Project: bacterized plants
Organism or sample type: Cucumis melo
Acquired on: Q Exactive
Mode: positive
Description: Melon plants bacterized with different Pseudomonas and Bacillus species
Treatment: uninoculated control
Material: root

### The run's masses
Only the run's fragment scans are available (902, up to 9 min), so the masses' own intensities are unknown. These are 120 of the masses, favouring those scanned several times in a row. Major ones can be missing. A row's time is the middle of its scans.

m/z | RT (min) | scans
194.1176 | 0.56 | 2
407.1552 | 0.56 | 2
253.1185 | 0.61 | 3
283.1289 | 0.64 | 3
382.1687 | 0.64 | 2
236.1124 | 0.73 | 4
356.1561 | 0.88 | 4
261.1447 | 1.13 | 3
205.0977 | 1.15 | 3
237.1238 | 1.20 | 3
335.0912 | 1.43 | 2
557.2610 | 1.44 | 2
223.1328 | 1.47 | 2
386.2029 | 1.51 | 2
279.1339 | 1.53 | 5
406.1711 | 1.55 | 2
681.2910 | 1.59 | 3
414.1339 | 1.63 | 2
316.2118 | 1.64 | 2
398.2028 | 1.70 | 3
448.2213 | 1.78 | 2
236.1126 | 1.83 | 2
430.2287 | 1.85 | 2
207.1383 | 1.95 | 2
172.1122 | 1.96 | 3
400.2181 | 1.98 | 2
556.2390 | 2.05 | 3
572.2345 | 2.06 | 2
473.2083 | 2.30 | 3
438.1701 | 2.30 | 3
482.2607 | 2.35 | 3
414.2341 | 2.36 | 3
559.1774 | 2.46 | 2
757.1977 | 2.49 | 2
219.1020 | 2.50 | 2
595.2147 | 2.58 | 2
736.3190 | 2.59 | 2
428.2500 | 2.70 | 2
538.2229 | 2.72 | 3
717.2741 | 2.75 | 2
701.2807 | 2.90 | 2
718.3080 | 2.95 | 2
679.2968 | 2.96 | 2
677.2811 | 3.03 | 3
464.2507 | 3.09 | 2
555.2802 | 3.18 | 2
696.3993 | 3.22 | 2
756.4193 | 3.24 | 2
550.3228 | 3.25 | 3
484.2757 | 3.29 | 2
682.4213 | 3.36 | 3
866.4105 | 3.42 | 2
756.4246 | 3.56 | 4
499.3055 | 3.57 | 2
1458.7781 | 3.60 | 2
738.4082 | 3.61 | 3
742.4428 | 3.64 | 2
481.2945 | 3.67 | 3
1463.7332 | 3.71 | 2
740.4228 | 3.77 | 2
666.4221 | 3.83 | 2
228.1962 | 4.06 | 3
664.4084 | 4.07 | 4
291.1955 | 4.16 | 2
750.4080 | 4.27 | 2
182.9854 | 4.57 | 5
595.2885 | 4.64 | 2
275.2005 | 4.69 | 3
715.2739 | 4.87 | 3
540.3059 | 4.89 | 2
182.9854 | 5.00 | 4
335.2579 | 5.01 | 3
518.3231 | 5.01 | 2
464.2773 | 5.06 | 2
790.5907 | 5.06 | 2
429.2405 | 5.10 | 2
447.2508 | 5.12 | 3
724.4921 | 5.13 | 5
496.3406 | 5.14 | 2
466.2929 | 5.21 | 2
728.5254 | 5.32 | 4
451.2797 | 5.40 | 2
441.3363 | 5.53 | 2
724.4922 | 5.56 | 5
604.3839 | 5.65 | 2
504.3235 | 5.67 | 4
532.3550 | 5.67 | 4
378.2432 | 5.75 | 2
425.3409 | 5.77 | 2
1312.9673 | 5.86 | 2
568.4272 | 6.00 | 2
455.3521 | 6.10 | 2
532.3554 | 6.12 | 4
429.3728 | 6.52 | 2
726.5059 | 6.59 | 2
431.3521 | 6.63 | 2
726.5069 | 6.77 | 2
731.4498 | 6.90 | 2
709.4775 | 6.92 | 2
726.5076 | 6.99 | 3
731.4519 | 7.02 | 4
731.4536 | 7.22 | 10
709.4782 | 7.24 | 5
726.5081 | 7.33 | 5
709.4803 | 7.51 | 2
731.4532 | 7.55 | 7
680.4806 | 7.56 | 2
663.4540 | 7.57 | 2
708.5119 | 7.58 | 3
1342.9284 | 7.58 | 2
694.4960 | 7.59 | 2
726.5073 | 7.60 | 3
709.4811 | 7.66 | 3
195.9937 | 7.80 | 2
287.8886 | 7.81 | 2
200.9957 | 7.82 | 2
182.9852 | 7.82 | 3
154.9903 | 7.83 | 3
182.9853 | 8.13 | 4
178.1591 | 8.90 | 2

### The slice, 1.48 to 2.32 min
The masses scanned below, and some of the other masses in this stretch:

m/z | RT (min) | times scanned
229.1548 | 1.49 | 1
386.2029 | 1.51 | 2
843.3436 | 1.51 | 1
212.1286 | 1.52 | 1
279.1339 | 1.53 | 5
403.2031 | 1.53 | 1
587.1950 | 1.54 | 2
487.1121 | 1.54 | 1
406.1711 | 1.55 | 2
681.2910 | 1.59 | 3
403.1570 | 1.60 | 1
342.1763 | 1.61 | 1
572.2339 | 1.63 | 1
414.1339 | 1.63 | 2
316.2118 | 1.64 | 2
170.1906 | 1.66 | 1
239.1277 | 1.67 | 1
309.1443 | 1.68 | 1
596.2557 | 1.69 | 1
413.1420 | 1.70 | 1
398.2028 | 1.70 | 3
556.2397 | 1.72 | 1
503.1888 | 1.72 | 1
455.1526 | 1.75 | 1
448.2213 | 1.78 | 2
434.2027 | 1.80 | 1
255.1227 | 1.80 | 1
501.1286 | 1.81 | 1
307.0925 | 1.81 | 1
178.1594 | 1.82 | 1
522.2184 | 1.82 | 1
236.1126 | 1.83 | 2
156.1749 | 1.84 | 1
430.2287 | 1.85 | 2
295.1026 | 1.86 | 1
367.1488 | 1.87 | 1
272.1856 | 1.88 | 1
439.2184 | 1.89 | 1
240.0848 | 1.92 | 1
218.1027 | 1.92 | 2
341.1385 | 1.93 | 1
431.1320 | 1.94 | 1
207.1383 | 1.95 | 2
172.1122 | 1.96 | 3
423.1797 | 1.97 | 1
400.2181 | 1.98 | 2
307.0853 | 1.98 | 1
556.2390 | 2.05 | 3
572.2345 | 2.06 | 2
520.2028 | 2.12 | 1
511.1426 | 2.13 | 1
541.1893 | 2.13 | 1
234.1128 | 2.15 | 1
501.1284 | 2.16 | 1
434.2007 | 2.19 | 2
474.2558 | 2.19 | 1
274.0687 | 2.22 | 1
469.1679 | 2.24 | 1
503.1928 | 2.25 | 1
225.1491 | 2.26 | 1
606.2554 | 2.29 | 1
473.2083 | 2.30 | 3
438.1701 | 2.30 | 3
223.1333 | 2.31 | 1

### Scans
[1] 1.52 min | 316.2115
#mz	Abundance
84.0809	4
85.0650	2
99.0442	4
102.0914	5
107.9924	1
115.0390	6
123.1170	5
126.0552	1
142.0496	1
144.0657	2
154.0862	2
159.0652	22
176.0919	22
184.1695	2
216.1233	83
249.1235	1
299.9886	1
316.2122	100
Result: Tentatively COC(=O)CCC(=O)OCCN1C(C)(C)CC(O)CC1(C)C (C16H29NO5, [M+H]+). Confidence 0.66.
Ranked candidates for C16H29NO5 [M+H]+:
- COC(=O)CCC(=O)OCCN1C(C)(C)CC(O)CC1(C)C, p=0.66
- C=C(CC(=O)OC)OOCCN1C(C)(C)CC(O)CC1(C)C, p=0.06
- COC(=O)CCC(=O)OCCN1C(C)(C)CCC(O)C1(C)C, p=0.03
- not listed, p=0.25
Fragment ions:
- 316.2122 precursor
- 216.1233 C10H18NO4+
- 176.0919 C7H14NO4+
- 159.0652 C7H11O4+
- 123.1170 C9H15+
- 115.0390 C5H7O3+
- 102.0914 C5H12NO+
- 99.0442 C5H7O2+
- 84.0809 C5H10N+

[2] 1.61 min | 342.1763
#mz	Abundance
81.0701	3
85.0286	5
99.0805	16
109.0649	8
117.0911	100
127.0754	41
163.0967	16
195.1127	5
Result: C13H28NO9+; most likely C13H24O9 as [M+NH4]+. No structure assigned. Confidence 0.99. Likely class: Fatty Acyls.
Fragment ions:
- 163.0967 C7H15O4+
- 127.0754 C7H11O2+
- 117.0911 C6H13O2+
- 109.0649 C7H9O+
- 99.0805 C6H11O+
- 85.0286 C4H5O2+

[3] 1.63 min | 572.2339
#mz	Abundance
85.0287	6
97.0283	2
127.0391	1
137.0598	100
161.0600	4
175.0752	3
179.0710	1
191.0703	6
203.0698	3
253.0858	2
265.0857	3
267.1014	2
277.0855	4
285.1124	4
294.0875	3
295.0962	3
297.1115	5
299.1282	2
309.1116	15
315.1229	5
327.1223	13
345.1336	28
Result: C26H38NO13+; most likely C26H34O13 as [M+NH4]+. No structure assigned. Confidence 1.00.
Ranked candidates for C26H34O13 [M+NH4]+:
- COc1cc(C2OCC(O)(Cc3ccc(OC4OC(CO)C(O)C(O)C4O)c(OC)c3)C2(O)CO)ccc1O, p=0.06
- COc1cc(CC2(O)COC(c3ccc(OC4OC(CO)C(O)C(O)C4O)c(OC)c3)C2(O)CO)ccc1O, p=0.04
- not listed, p=0.90
Fragment ions:
- 345.1336 C19H21O6+
- 315.1229 C18H19O5+
- 309.1116 C19H17O4+
- 297.1115 C18H17O4+
- 285.1124 C17H17O4+
- 277.0855 C18H13O3+
- 191.0703 C11H11O3+
- 137.0598 C8H9O2+
- 85.0287 C4H5O2+

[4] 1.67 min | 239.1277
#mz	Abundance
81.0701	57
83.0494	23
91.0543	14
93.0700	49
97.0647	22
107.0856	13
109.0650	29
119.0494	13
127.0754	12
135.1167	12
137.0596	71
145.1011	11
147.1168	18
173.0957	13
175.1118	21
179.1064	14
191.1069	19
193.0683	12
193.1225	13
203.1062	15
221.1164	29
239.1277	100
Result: C13H19O4+; most likely C13H18O4 as [M+H]+. No structure assigned. Confidence 0.76.
Fragment ions:
- 239.1277 precursor
- 221.1164 C13H17O3+ (H2O lost)
- 203.1062 C13H15O2+ (2 H2O lost)
- 193.1225 C12H17O2+ (CH2O2 lost)
- 191.1069 C12H15O2+ (CH4O2 lost)
- 179.1064 C11H15O2+ (C2H4O2 lost)
- 175.1118 C12H15O+ (CH2O2 + H2O lost)
- 173.0957 C12H13O+
- 147.1168 C11H15+ (C2H4O4 lost)
- 145.1011 C11H13+ (C2H6O4 lost)
- 137.0596 C8H9O2+
- 135.1167 C10H15+
- 127.0754 C7H11O2+
- 119.0494 C8H7O+
- 109.0650 C7H9O+
- 107.0856 C8H11+
- 97.0647 C6H9O+
- 93.0700 C7H9+
- 91.0543 C7H7+
- 83.0494 C5H7O+
- 81.0701 C6H9+

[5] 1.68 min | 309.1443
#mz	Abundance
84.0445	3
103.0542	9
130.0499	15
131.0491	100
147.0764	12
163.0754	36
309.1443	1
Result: C15H20N2O5, [M+H]+, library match (level 2). SMILES COc1cc(C=CCNC(CCC(N)=O)C(=O)O)ccc1O.
Fragment ions:
- 309.1443 precursor
- 163.0754 C10H11O2+ from *CC=Cc1ccc(O)c(OC)c1
- 147.0764 C5H11N2O3+ from *NC(CCC(N)=O)C(=O)O
- 131.0491 C9H7O+
- 130.0499 C5H8NO3+ from *C(CCC(N)=O)C(=O)O
- 103.0542 C8H7+
- 84.0445 C4H6NO+

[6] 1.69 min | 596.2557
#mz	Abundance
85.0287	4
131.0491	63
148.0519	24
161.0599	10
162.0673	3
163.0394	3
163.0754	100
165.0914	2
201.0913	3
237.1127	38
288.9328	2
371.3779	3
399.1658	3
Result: C25H42NO15+; most likely C25H38O15 as [M+NH4]+. No structure assigned. Confidence 0.99.
Fragment ions:
- 237.1127 C13H17O4+
- 163.0754 C10H11O2+
- 161.0599 C10H9O2+
- 148.0519 C9H8O2+•
- 131.0491 C9H7O+

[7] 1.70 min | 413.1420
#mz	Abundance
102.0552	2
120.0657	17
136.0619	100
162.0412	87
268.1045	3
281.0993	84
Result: [M+H]+, C15H20N6O8, C1(CO)OC(n2cnc3c(NC(=O)NC(C(=O)O)C(C)O)ncnc32)C(O)C1O, N6-Threonylcarbamoyladenosine [level 2] A positional isomer or stereoisomer could give the same spectrum.
Fragment ions:
- 281.0993 C10H13N6O4+ from *n1cnc2c(NC(=O)NC(C(=O)O)C(C)O)ncnc21
- 162.0412 C6H4N5O+
- 136.0619 C5H6N5+ protonated adenine
- 120.0657 C4H10NO3+ from *NC(C(=O)O)C(C)O
- 102.0552 C4H8NO2+

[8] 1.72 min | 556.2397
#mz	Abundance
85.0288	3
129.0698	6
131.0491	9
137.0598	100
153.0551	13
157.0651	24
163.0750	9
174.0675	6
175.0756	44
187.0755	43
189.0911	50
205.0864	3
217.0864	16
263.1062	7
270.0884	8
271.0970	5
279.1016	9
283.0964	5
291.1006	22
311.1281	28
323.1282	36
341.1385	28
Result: C26H34O12, [M+NH4]+, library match (level 2). SMILES COc1cc(C(O)C2COC(c3ccc(OC4OC(CO)C(O)C(O)C4O)c(OC)c3)C2CO)ccc1O Regioisomers cannot be ruled out by MS2. Belongs to Lignan glycosides.
Fragment ions:
- 291.1006 C19H15O3+
- 279.1016 C18H15O3+
- 271.0970 C16H15O4+
- 217.0864 C13H13O3+
- 205.0864 C12H13O3+
- 189.0911 C12H13O2+
- 187.0755 C12H11O2+
- 175.0756 C11H11O2+
- 163.0750 C10H11O2+
- 157.0651 C11H9O+
- 153.0551 C8H9O3+
- 137.0598 C8H9O2+

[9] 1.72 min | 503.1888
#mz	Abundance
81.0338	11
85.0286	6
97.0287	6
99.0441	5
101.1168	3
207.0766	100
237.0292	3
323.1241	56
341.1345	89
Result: C21H31N2O12+; most likely C21H30N2O12 as [M+H]+. No structure assigned. Confidence 0.94.
Fragment ions:
- 341.1345 C15H21N2O7+
- 323.1241 C15H19N2O6+
- 207.0766 C10H11N2O3+
- 99.0441 C5H7O2+
- 97.0287 C5H5O2+
- 85.0286 C4H5O2+
- 81.0338 C5H5O+

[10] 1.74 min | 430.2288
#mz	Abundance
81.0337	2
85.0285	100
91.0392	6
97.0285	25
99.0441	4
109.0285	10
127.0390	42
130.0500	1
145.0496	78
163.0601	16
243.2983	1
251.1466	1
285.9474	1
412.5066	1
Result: C17H36NO11+; most likely C17H32O11 as [M+NH4]+. No structure assigned. Confidence 0.93. Likely class: Fatty Acyls.
Ranked candidates for C17H32O11 [M+NH4]+:
- CCCCCOC1OC(CO)C(OC2OC(CO)C(O)C(O)C2O)C(O)C1O, p=0.07
- CCCC(C)OC1OC(COC2OC(CO)C(O)C(O)C2O)C(O)C(O)C1O, p=0.04
- Isopentyl gentiobioside, CC(C)CCOC1OC(COC2OC(CO)C(O)C(O)C2O)C(O)C(O)C1O, p=0.03
- not listed, p=0.86
Fragment ions:
- 163.0601 C6H11O5+
- 145.0496 C6H9O4+
- 127.0390 C6H7O3+
- 109.0285 C6H5O2+
- 97.0285 C5H5O2+
- 91.0392 C3H7O3+
- 85.0285 C4H5O2+

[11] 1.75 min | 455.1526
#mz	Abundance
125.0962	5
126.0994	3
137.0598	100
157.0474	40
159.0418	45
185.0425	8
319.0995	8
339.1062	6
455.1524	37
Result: C19H28NaO11+; most likely C19H28O11 as [M+Na]+. No structure assigned. Confidence 0.99.
Fragment ions:
- 455.1524 precursor
- 319.0995 C11H20NaO9+
- 185.0425 C6H10NaO5+
- 159.0418 C8H8NaO2+
- 157.0474 C5H10NaO4+
- 137.0598 C8H9O2+
- 125.0962 C8H13O+

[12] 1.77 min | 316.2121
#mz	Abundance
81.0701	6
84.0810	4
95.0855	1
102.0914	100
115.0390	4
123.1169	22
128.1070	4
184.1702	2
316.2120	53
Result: C16H30NO5+; most likely C16H29NO5 as [M+H]+. No structure assigned. Confidence 0.91. Likely class: Fatty Acyls.
Ranked candidates for C16H29NO5 [M+H]+:
- COC(=O)CCC(=O)OCCN1C(C)(C)CC(O)CC1(C)C, p=0.11
- CC1(C)CC(OC(=O)CCCC(=O)O)CC(C)(C)N1CCO (in silico), p=0.03
- COC(=O)CCC(=O)OC1CC(C)(C)N(CCO)C(C)(C)C1 (in silico), p=0.03
- not listed, p=0.83
Fragment ions:
- 316.2120 precursor
- 123.1169 C9H15+
- 115.0390 C5H7O3+
- 102.0914 C5H12NO+
- 84.0810 C5H10N+
- 81.0701 C6H9+

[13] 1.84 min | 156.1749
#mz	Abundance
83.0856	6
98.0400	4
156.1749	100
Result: The ion is C10H22N+. Confidence 1.00.
Fragment ions:
- 156.1749 precursor
- 83.0856 C6H11+ (C4H11N lost)

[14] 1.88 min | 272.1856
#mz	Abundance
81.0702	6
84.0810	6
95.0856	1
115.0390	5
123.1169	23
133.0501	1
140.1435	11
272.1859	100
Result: The ion is C14H26NO4+. Confidence 1.00.
Fragment ions:
- 272.1859 precursor
- 140.1435 C9H18N+
- 133.0501 C5H9O4+
- 123.1169 C9H15+
- 115.0390 C5H7O3+
- 95.0856 C7H11+
- 84.0810 C5H10N+
- 81.0702 C6H9+

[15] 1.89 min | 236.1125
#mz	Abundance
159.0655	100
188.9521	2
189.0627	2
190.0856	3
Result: The ion is C9H18NO6+. Confidence 0.92.
Ranked candidates for C9H14O6 [M+NH4]+:
- triacetin, CC(=O)OCC(COC(C)=O)OC(C)=O, p=0.38
- not listed, p=0.62
Fragment ions:
- 159.0655 C7H11O4+ (C2H7NO2 lost)

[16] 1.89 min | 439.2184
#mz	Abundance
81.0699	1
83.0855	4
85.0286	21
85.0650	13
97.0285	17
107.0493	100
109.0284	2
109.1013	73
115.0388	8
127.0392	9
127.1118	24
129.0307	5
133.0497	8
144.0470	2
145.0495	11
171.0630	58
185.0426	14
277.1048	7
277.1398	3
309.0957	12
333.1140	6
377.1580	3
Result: The ion is C19H35O11+. Another ion of the same compound would help confirm this. Confidence 0.94.
Fragment ions:
- 145.0495 C6H9O4+
- 133.0497 C5H9O4+
- 127.1118 C8H15O+
- 127.0392 C6H7O3+
- 115.0388 C5H7O3+
- 109.1013 C8H13+
- 107.0493 C7H7O+
- 97.0285 C5H5O2+
- 85.0650 C5H9O+
- 85.0286 C4H5O2+
- 83.0855 C6H11+

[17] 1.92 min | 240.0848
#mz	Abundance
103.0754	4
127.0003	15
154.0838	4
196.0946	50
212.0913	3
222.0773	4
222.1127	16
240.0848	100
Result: C9H15NNaO5+; most likely C9H15NO5 as [M+Na]+. No structure assigned. Confidence 0.99.
Ranked candidates for C9H15NO5 [M+Na]+:
- 2-[(2-carboxyacetyl)amino]-3-methylpentanoic acid, CCC(C)C(NC(=O)CC(=O)O)C(=O)O (in silico), p=0.09
- 2-[(2-carboxyacetyl)amino]-4-methylpentanoic acid, CC(C)CC(NC(=O)CC(=O)O)C(=O)O (in silico), p=0.07
- not listed, p=0.84
Fragment ions:
- 240.0848 precursor
- 196.0946 C8H15NNaO3+ (CO2 lost)
- 154.0838 C6H13NNaO2+ (C3H2O3 lost)
- 127.0003 C3H4NaO4+
- 103.0754 C5H11O2+

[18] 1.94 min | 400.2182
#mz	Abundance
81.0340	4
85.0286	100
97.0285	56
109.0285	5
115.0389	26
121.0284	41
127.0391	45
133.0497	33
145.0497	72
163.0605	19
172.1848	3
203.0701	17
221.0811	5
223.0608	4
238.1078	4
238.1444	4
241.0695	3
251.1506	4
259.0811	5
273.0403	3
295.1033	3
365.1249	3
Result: C16H34NO10+; most likely C16H30O10 as [M+NH4]+. No structure assigned. Confidence 0.98. Likely class: Fatty Acyls.
Ranked candidates for C16H30O10 [M+NH4]+:
- CC(C)CCOC1OC(COC2OCC(O)C(O)C2O)C(O)C(O)C1O, p=0.13
- CCCCCOC1OC(COC2OCC(O)C(O)C2O)C(O)C(O)C1O (in silico), p=0.07
- not listed, p=0.80
Fragment ions:
- 203.0701 C12H11O3+
- 163.0605 C6H11O5+
- 145.0497 C6H9O4+
- 133.0497 C5H9O4+
- 127.0391 C6H7O3+
- 121.0284 C7H5O2+
- 115.0389 C5H7O3+
- 109.0285 C6H5O2+
- 97.0285 C5H5O2+
- 85.0286 C4H5O2+
- 81.0340 C5H5O+

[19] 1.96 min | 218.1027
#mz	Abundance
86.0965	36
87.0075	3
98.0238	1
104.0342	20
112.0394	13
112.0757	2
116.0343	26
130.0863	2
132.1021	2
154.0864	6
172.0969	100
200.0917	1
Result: Appears at about the same time as scan 17, and the two masses fit one molecule, C9H15NO5, as [M+Na]+ there and [M+H]+ here. That would make the ion C9H16NO5+.
Ranked candidates for C9H15NO5 [M+H]+:
- 2-[(2-carboxyacetyl)amino]-4-methylpentanoic acid, CC(C)CC(NC(=O)CC(=O)O)C(=O)O (in silico), p=0.20
- not listed, p=0.80
Fragment ions:
- 172.0969 C8H14NO3+ (CH2O2 lost)
- 154.0864 C8H12NO2+ (CH2O2 + H2O lost)
- 116.0343 C4H6NO3+
- 112.0394 C5H6NO2+
- 104.0342 C3H6NO3+
- 86.0965 C5H12N+

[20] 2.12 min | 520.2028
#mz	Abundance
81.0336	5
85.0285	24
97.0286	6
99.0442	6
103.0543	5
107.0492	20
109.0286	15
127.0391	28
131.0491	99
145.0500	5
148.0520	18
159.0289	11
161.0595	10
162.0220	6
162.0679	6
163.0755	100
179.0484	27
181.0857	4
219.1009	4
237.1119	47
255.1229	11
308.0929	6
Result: C22H34NO13+; most likely C22H30O13 as [M+NH4]+. No structure assigned. Confidence 0.99.
Ranked candidates for C22H30O13 [M+NH4]+:
- COc1cc(C=CCO)ccc1OC(CO)COC1OC(COC(=O)CC(=O)O)C(O)C(O)C1O (in silico), p=0.15
- not listed, p=0.85
Fragment ions:
- 255.1229 C13H19O5+
- 237.1119 C13H17O4+
- 179.0484 C13H7O+
- 163.0755 C10H11O2+
- 161.0595 C10H9O2+
- 159.0289 C6H7O5+
- 148.0520 C9H8O2+•
- 145.0500 C6H9O4+
- 131.0491 C9H7O+
- 127.0391 C6H7O3+
- 109.0286 C6H5O2+
- 107.0492 C7H7O+
- 103.0543 C8H7+
- 99.0442 C5H7O2+
- 97.0286 C5H5O2+
- 85.0285 C4H5O2+
- 81.0336 C5H5O+

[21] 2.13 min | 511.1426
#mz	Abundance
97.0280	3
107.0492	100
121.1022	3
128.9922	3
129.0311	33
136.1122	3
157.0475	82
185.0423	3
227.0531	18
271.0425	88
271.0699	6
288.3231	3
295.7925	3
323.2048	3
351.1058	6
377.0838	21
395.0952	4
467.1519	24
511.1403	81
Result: C21H28NaO13+; most likely C21H28O13 as [M+Na]+. No structure assigned. Confidence 0.98. Likely class: Organooxygen compounds.
Fragment ions:
- 511.1403 precursor
- 467.1519 C20H28NaO11+ (CO2 lost)
- 377.0838 C16H18NaO9+
- 271.0425 C9H12NaO8+
- 227.0531 C8H12NaO6+
- 157.0475 C5H10NaO4+
- 129.0311 C7H6NaO+
- 107.0492 C7H7O+

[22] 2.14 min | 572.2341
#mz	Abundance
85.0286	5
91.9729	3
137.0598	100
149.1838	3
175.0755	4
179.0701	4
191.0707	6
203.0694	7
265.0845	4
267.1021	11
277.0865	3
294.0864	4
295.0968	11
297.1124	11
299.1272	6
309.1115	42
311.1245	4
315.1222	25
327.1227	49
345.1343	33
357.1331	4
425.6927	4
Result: C26H38NO13+; most likely C26H34O13 as [M+NH4]+. No structure assigned. Confidence 0.98.
Ranked candidates for C26H34O13 [M+NH4]+:
- COc1cc(C2OCC(O)(Cc3ccc(OC4OC(CO)C(O)C(O)C4O)c(OC)c3)C2(O)CO)ccc1O, p=0.06
- COc1cc(CC2(O)COC(c3ccc(OC4OC(CO)C(O)C(O)C4O)c(OC)c3)C2(O)CO)ccc1O, p=0.04
- not listed, p=0.90
Fragment ions:
- 345.1343 C19H21O6+
- 315.1222 C18H19O5+
- 309.1115 C19H17O4+
- 299.1272 C18H19O4+
- 297.1124 C18H17O4+
- 295.0968 C18H15O4+
- 267.1021 C17H15O3+
- 265.0845 C17H13O3+
- 203.0694 C12H11O3+
- 191.0707 C11H11O3+
- 179.0701 C10H11O3+
- 175.0755 C11H11O2+
- 137.0598 C8H9O2+
- 85.0286 C4H5O2+

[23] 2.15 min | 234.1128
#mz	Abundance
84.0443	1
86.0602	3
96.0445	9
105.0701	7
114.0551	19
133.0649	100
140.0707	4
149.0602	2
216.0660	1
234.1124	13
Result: The ion is C13H16NO3+. Confidence 0.97.
Ranked candidates:
- 4-hydroxy-1-(2-hydroxy-3-phenoxypropyl)pyrrolidin-2-one, O=C1CC(O)CN1CC(O)COc1ccccc1 as [M+H-H2O]+, p=0.24
- O=C1CC(O)CN1Cc1ccc2c(c1)CCO2 as [M+H]+, p=0.06
- not listed, p=0.70
Fragment ions:
- 234.1124 precursor
- 140.0707 C7H10NO2+ (C6H6O lost)
- 133.0649 C9H9O+
- 114.0551 C5H8NO2+
- 105.0701 C8H9+
- 96.0445 C5H6NO+

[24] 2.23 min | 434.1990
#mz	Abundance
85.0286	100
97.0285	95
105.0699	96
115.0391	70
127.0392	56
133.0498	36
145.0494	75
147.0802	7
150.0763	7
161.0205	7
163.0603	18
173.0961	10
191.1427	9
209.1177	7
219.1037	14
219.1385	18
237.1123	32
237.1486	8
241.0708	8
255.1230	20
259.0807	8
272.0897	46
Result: The ion is C17H33NNaO10+. Another ion of the same compound would help confirm this. Confidence 0.94.
Fragment ions:
- 237.1486 C14H21O3+
- 237.1123 C13H17O4+
- 219.1385 C14H19O2+
- 219.1037 C16H13N+•
- 209.1177 C12H17O3+
- 191.1427 C13H19O+
- 173.0961 C12H13O+
- 163.0603 C6H11O5+
- 150.0763 C5H12NO4+
- 147.0802 C10H11O+
- 145.0494 C6H9O4+
- 133.0498 C5H9O4+
- 127.0392 C6H7O3+
- 115.0391 C5H7O3+
- 105.0699 C8H9+
- 97.0285 C5H5O2+
- 85.0286 C4H5O2+

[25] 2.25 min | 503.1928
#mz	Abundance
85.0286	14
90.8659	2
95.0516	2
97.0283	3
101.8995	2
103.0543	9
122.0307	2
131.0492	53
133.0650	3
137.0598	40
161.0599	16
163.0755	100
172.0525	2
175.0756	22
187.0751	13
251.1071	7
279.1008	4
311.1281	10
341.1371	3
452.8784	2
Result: The ion is C26H31O10+. Confidence 0.99.
Fragment ions:
- 311.1281 C19H19O4+
- 251.1071 C17H15O2+
- 187.0751 C12H11O2+
- 175.0756 C11H11O2+
- 163.0755 C10H11O2+
- 161.0599 C10H9O2+
- 137.0598 C8H9O2+
- 131.0492 C9H7O+
- 103.0543 C8H7+
- 85.0286 C4H5O2+

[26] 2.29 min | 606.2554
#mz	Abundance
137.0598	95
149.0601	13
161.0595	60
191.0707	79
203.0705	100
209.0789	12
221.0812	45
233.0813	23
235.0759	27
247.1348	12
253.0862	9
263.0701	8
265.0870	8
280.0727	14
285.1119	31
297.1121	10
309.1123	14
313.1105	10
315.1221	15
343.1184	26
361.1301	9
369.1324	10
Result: C30H40NO12+; most likely C30H36O12 as [M+NH4]+. No structure assigned. Confidence 1.00.
Fragment ions:
- 369.1324 C21H21O6+
- 361.1301 C19H21O7+
- 343.1184 C19H19O6+
- 315.1221 C18H19O5+
- 309.1123 C19H17O4+
- 297.1121 C18H17O4+
- 285.1119 C17H17O4+
- 280.0727 C17H12O4+•
- 265.0870 C17H13O3+
- 263.0701 C17H11O3+
- 253.0862 C16H13O3+
- 247.1348 C18H17N+•
- 235.0759 C16H11O2+
- 233.0813 C13H13O4+
- 221.0812 C12H13O4+
- 203.0705 C12H11O3+
- 191.0707 C11H11O3+
- 161.0595 C10H9O2+
- 149.0601 C9H9O2+
- 137.0598 C8H9O2+

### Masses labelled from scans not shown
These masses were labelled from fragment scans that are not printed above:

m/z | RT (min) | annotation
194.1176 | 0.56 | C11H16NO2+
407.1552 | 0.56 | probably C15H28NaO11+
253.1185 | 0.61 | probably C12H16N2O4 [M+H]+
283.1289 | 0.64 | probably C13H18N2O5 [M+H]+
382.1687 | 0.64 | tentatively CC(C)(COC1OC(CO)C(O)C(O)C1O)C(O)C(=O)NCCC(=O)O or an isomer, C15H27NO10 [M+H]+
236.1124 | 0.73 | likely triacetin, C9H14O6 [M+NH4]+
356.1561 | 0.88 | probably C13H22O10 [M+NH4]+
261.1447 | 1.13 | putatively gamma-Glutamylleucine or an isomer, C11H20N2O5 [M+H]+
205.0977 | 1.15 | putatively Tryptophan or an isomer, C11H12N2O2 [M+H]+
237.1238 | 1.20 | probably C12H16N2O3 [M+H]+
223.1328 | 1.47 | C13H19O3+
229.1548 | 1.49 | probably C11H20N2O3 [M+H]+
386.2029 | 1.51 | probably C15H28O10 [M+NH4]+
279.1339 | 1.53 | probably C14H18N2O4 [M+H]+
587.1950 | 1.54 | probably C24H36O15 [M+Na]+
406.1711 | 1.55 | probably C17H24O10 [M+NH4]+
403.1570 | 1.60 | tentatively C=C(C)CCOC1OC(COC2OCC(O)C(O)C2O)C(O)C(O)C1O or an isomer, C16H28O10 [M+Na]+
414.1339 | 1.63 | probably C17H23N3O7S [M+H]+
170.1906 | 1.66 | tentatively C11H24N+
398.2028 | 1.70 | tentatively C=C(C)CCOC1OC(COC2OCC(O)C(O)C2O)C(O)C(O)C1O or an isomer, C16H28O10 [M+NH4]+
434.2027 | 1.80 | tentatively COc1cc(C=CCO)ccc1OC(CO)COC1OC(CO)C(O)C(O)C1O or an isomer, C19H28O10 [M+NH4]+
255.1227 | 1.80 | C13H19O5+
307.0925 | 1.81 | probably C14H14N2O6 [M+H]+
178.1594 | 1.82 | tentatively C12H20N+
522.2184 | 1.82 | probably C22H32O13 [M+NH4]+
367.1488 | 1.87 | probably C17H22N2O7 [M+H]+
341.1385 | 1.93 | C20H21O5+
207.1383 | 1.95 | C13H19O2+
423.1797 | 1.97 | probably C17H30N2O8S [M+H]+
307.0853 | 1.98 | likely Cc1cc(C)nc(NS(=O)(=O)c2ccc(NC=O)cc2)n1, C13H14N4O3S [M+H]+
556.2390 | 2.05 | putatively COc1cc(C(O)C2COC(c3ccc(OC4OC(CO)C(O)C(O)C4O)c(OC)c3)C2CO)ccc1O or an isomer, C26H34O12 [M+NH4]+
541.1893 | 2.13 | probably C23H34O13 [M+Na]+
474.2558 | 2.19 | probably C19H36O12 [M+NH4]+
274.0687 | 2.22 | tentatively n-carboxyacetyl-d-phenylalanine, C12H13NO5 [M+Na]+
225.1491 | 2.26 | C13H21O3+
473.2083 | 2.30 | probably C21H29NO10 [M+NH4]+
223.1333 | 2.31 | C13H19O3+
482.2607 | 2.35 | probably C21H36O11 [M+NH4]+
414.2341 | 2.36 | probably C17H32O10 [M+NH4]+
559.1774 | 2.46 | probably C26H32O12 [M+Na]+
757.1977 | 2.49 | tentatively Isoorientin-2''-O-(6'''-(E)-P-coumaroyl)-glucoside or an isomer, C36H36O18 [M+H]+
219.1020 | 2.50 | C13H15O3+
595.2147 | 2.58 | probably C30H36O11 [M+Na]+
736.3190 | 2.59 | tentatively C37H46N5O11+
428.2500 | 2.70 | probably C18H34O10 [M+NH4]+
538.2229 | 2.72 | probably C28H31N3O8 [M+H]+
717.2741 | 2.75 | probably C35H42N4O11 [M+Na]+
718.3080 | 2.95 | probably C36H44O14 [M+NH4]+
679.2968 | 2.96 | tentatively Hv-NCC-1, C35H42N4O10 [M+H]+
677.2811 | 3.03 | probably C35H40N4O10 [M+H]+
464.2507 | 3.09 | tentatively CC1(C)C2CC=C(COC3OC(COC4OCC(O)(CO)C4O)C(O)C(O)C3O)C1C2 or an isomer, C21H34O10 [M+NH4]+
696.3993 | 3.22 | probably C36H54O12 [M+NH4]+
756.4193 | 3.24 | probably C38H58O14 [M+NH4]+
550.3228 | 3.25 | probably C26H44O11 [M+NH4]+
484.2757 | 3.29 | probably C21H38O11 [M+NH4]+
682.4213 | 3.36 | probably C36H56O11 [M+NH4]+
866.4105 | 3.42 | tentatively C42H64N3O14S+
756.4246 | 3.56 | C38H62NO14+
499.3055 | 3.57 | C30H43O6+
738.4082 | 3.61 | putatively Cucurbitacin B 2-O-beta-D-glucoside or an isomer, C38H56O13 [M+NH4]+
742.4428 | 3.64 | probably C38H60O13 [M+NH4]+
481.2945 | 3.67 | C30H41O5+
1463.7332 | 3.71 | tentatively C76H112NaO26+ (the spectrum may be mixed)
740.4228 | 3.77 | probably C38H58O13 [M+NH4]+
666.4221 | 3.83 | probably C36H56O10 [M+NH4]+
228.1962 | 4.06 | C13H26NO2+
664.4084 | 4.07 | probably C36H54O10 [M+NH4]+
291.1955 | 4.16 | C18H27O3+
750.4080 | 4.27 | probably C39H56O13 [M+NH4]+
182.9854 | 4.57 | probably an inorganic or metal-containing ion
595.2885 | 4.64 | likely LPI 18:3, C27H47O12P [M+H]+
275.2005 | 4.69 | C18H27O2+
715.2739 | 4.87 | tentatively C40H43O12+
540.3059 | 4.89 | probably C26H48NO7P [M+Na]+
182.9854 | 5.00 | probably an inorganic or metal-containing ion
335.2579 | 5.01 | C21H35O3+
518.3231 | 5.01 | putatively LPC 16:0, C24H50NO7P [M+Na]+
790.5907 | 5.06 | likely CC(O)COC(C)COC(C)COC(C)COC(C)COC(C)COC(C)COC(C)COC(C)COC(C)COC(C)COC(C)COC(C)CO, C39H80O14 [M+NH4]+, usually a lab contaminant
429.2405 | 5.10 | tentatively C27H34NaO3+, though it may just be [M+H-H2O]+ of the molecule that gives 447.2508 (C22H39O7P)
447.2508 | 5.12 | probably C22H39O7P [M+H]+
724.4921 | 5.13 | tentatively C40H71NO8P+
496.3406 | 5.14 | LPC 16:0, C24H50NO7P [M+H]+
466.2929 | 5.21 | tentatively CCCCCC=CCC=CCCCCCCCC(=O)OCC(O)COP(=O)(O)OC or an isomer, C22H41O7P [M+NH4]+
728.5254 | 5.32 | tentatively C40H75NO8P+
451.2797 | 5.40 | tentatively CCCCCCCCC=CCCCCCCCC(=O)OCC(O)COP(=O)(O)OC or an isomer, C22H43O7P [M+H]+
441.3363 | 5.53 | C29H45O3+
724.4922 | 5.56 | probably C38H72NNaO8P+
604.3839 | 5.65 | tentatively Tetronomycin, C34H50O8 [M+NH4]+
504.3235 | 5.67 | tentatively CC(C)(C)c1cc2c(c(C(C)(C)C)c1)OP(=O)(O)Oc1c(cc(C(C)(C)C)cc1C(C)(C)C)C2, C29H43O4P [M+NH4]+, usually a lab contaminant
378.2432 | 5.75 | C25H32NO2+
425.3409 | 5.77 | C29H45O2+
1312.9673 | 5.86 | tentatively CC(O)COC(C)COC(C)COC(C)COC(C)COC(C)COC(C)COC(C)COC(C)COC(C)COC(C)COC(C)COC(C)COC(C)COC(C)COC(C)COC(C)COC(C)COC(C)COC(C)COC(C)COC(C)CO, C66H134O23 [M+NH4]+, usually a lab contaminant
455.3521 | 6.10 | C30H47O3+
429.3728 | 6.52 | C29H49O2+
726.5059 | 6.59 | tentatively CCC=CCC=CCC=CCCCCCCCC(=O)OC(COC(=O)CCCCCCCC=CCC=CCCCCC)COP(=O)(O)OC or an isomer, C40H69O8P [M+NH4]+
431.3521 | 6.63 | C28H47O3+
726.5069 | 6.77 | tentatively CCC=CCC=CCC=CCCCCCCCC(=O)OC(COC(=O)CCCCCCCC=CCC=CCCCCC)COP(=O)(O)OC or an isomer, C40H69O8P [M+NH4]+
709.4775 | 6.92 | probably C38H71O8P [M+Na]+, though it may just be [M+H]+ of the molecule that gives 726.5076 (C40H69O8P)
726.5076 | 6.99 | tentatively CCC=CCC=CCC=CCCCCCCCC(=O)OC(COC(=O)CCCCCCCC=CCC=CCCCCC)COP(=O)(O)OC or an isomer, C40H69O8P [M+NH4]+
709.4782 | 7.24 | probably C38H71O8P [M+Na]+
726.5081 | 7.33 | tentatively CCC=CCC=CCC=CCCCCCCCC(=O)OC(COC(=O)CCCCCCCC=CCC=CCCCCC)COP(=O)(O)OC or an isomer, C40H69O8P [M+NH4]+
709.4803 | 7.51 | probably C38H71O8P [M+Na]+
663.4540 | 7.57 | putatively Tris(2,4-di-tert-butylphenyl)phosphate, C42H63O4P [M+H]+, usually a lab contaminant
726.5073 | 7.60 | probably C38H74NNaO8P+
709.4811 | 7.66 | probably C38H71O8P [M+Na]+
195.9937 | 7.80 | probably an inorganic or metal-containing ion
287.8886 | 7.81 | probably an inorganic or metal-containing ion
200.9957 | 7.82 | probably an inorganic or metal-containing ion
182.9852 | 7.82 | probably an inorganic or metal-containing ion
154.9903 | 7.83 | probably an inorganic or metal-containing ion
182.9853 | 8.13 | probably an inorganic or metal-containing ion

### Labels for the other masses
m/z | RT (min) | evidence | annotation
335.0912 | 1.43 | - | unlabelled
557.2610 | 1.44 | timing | probably [2M+H]+ of the molecule that gives 279.1339 (C14H18N2O4)
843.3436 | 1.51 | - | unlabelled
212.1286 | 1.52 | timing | probably [M+H-NH3]+ of the molecule that gives 229.1548 (C11H20N2O3)
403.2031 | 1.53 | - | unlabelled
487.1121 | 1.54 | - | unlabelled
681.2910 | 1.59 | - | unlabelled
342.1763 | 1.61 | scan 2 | probably C13H24O9 [M+NH4]+
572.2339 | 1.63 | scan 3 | probably C26H34O13 [M+NH4]+
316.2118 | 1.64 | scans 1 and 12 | tentatively COC(=O)CCC(=O)OCCN1C(C)(C)CC(O)CC1(C)C, C16H29NO5 [M+H]+, usually a lab contaminant
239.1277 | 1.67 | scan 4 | probably C13H18O4 [M+H]+
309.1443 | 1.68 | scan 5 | putatively COc1cc(C=CCNC(CCC(N)=O)C(=O)O)ccc1O, C15H20N2O5 [M+H]+
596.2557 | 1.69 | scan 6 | probably C25H38O15 [M+NH4]+
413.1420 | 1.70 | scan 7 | putatively N6-Threonylcarbamoyladenosine, C15H20N6O8 [M+H]+
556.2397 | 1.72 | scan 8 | putatively COc1cc(C(O)C2COC(c3ccc(OC4OC(CO)C(O)C(O)C4O)c(OC)c3)C2CO)ccc1O or an isomer, C26H34O12 [M+NH4]+
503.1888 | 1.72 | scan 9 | probably C21H30N2O12 [M+H]+
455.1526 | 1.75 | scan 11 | probably C19H28O11 [M+Na]+
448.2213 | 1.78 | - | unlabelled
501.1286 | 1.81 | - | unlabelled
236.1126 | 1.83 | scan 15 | C9H18NO6+
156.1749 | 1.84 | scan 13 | C10H22N+
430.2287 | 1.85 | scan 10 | probably C17H32O11 [M+NH4]+
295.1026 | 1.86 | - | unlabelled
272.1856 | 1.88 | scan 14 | C14H26NO4+
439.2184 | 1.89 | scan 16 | probably C19H35O11+
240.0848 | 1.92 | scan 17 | probably C9H15NO5 [M+Na]+
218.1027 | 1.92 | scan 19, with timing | probably [M+H]+ of the molecule that gives 240.0848 (C9H15NO5)
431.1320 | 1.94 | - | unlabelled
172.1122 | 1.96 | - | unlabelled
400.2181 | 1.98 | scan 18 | probably C16H30O10 [M+NH4]+
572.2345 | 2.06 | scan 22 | probably C26H34O13 [M+NH4]+
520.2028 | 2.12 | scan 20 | probably C22H30O13 [M+NH4]+
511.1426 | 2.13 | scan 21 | probably C21H28O13 [M+Na]+
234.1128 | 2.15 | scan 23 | C13H16NO3+
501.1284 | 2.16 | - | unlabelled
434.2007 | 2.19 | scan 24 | probably C17H33NNaO10+
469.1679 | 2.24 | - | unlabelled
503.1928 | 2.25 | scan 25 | C26H31O10+
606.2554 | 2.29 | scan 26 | probably C30H36O12 [M+NH4]+
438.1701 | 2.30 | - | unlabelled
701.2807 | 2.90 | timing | probably [M+Na]+ of the molecule that gives 679.2968 (tentatively Hv-NCC-1)
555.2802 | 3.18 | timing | probably [M+Na]+ of the molecule that gives 550.3228 (C26H44O11)
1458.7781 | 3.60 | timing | probably [2M+NH4]+ of the molecule that gives 738.4082 (putatively Cucurbitacin B 2-O-beta-D-glucoside or an isomer)
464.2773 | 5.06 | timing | probably [M+NH4]+ of the molecule that gives 447.2508 (C22H39O7P)
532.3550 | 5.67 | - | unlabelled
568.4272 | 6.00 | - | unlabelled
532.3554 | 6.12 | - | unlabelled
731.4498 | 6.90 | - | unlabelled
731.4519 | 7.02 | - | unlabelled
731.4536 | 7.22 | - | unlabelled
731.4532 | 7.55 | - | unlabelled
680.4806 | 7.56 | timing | probably [M+NH4]+ of the molecule that gives 663.4540 (putatively Tris(2,4-di-tert-butylphenyl)phosphate), usually a lab contaminant
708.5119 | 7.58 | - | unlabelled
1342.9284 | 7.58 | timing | probably [2M+NH4]+ of the molecule that gives 663.4540 (putatively Tris(2,4-di-tert-butylphenyl)phosphate), usually a lab contaminant
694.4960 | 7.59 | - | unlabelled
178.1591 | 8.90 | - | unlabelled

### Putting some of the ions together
- At 1.49 min, 2 masses probably come from one molecule, C11H20N2O3: 229.1548 [M+H]+ and 212.1286 [M+H-NH3]+.
- At 1.53 min, 2 masses probably come from one molecule, C14H18N2O4: 279.1339 [M+H]+ and 557.2610 [2M+H]+.
- At 1.92 min, 2 masses probably come from one molecule, C9H15NO5: 240.0848 [M+Na]+ and 218.1027 [M+H]+.
- At 2.96 min, 2 masses probably come from one molecule, tentatively Hv-NCC-1 (C35H42N4O10): 679.2968 [M+H]+ and 701.2807 [M+Na]+.
- At 3.25 min, 2 masses probably come from one molecule, C26H44O11: 550.3228 [M+NH4]+ and 555.2802 [M+Na]+.
- At 3.61 min, 2 masses probably come from one molecule, putatively Cucurbitacin B 2-O-beta-D-glucoside or an isomer (C38H56O13): 738.4082 [M+NH4]+ and 1458.7781 [2M+NH4]+.
- At 5.12 min, 2 masses probably come from one molecule, C22H39O7P: 447.2508 [M+H]+ and 464.2773 [M+NH4]+.
- At 7.57 min, 3 masses probably come from one molecule, putatively Tris(2,4-di-tert-butylphenyl)phosphate (C42H63O4P), usually a lab contaminant: 663.4540 [M+H]+, 680.4806 [M+NH4]+ and 1342.9284 [2M+NH4]+.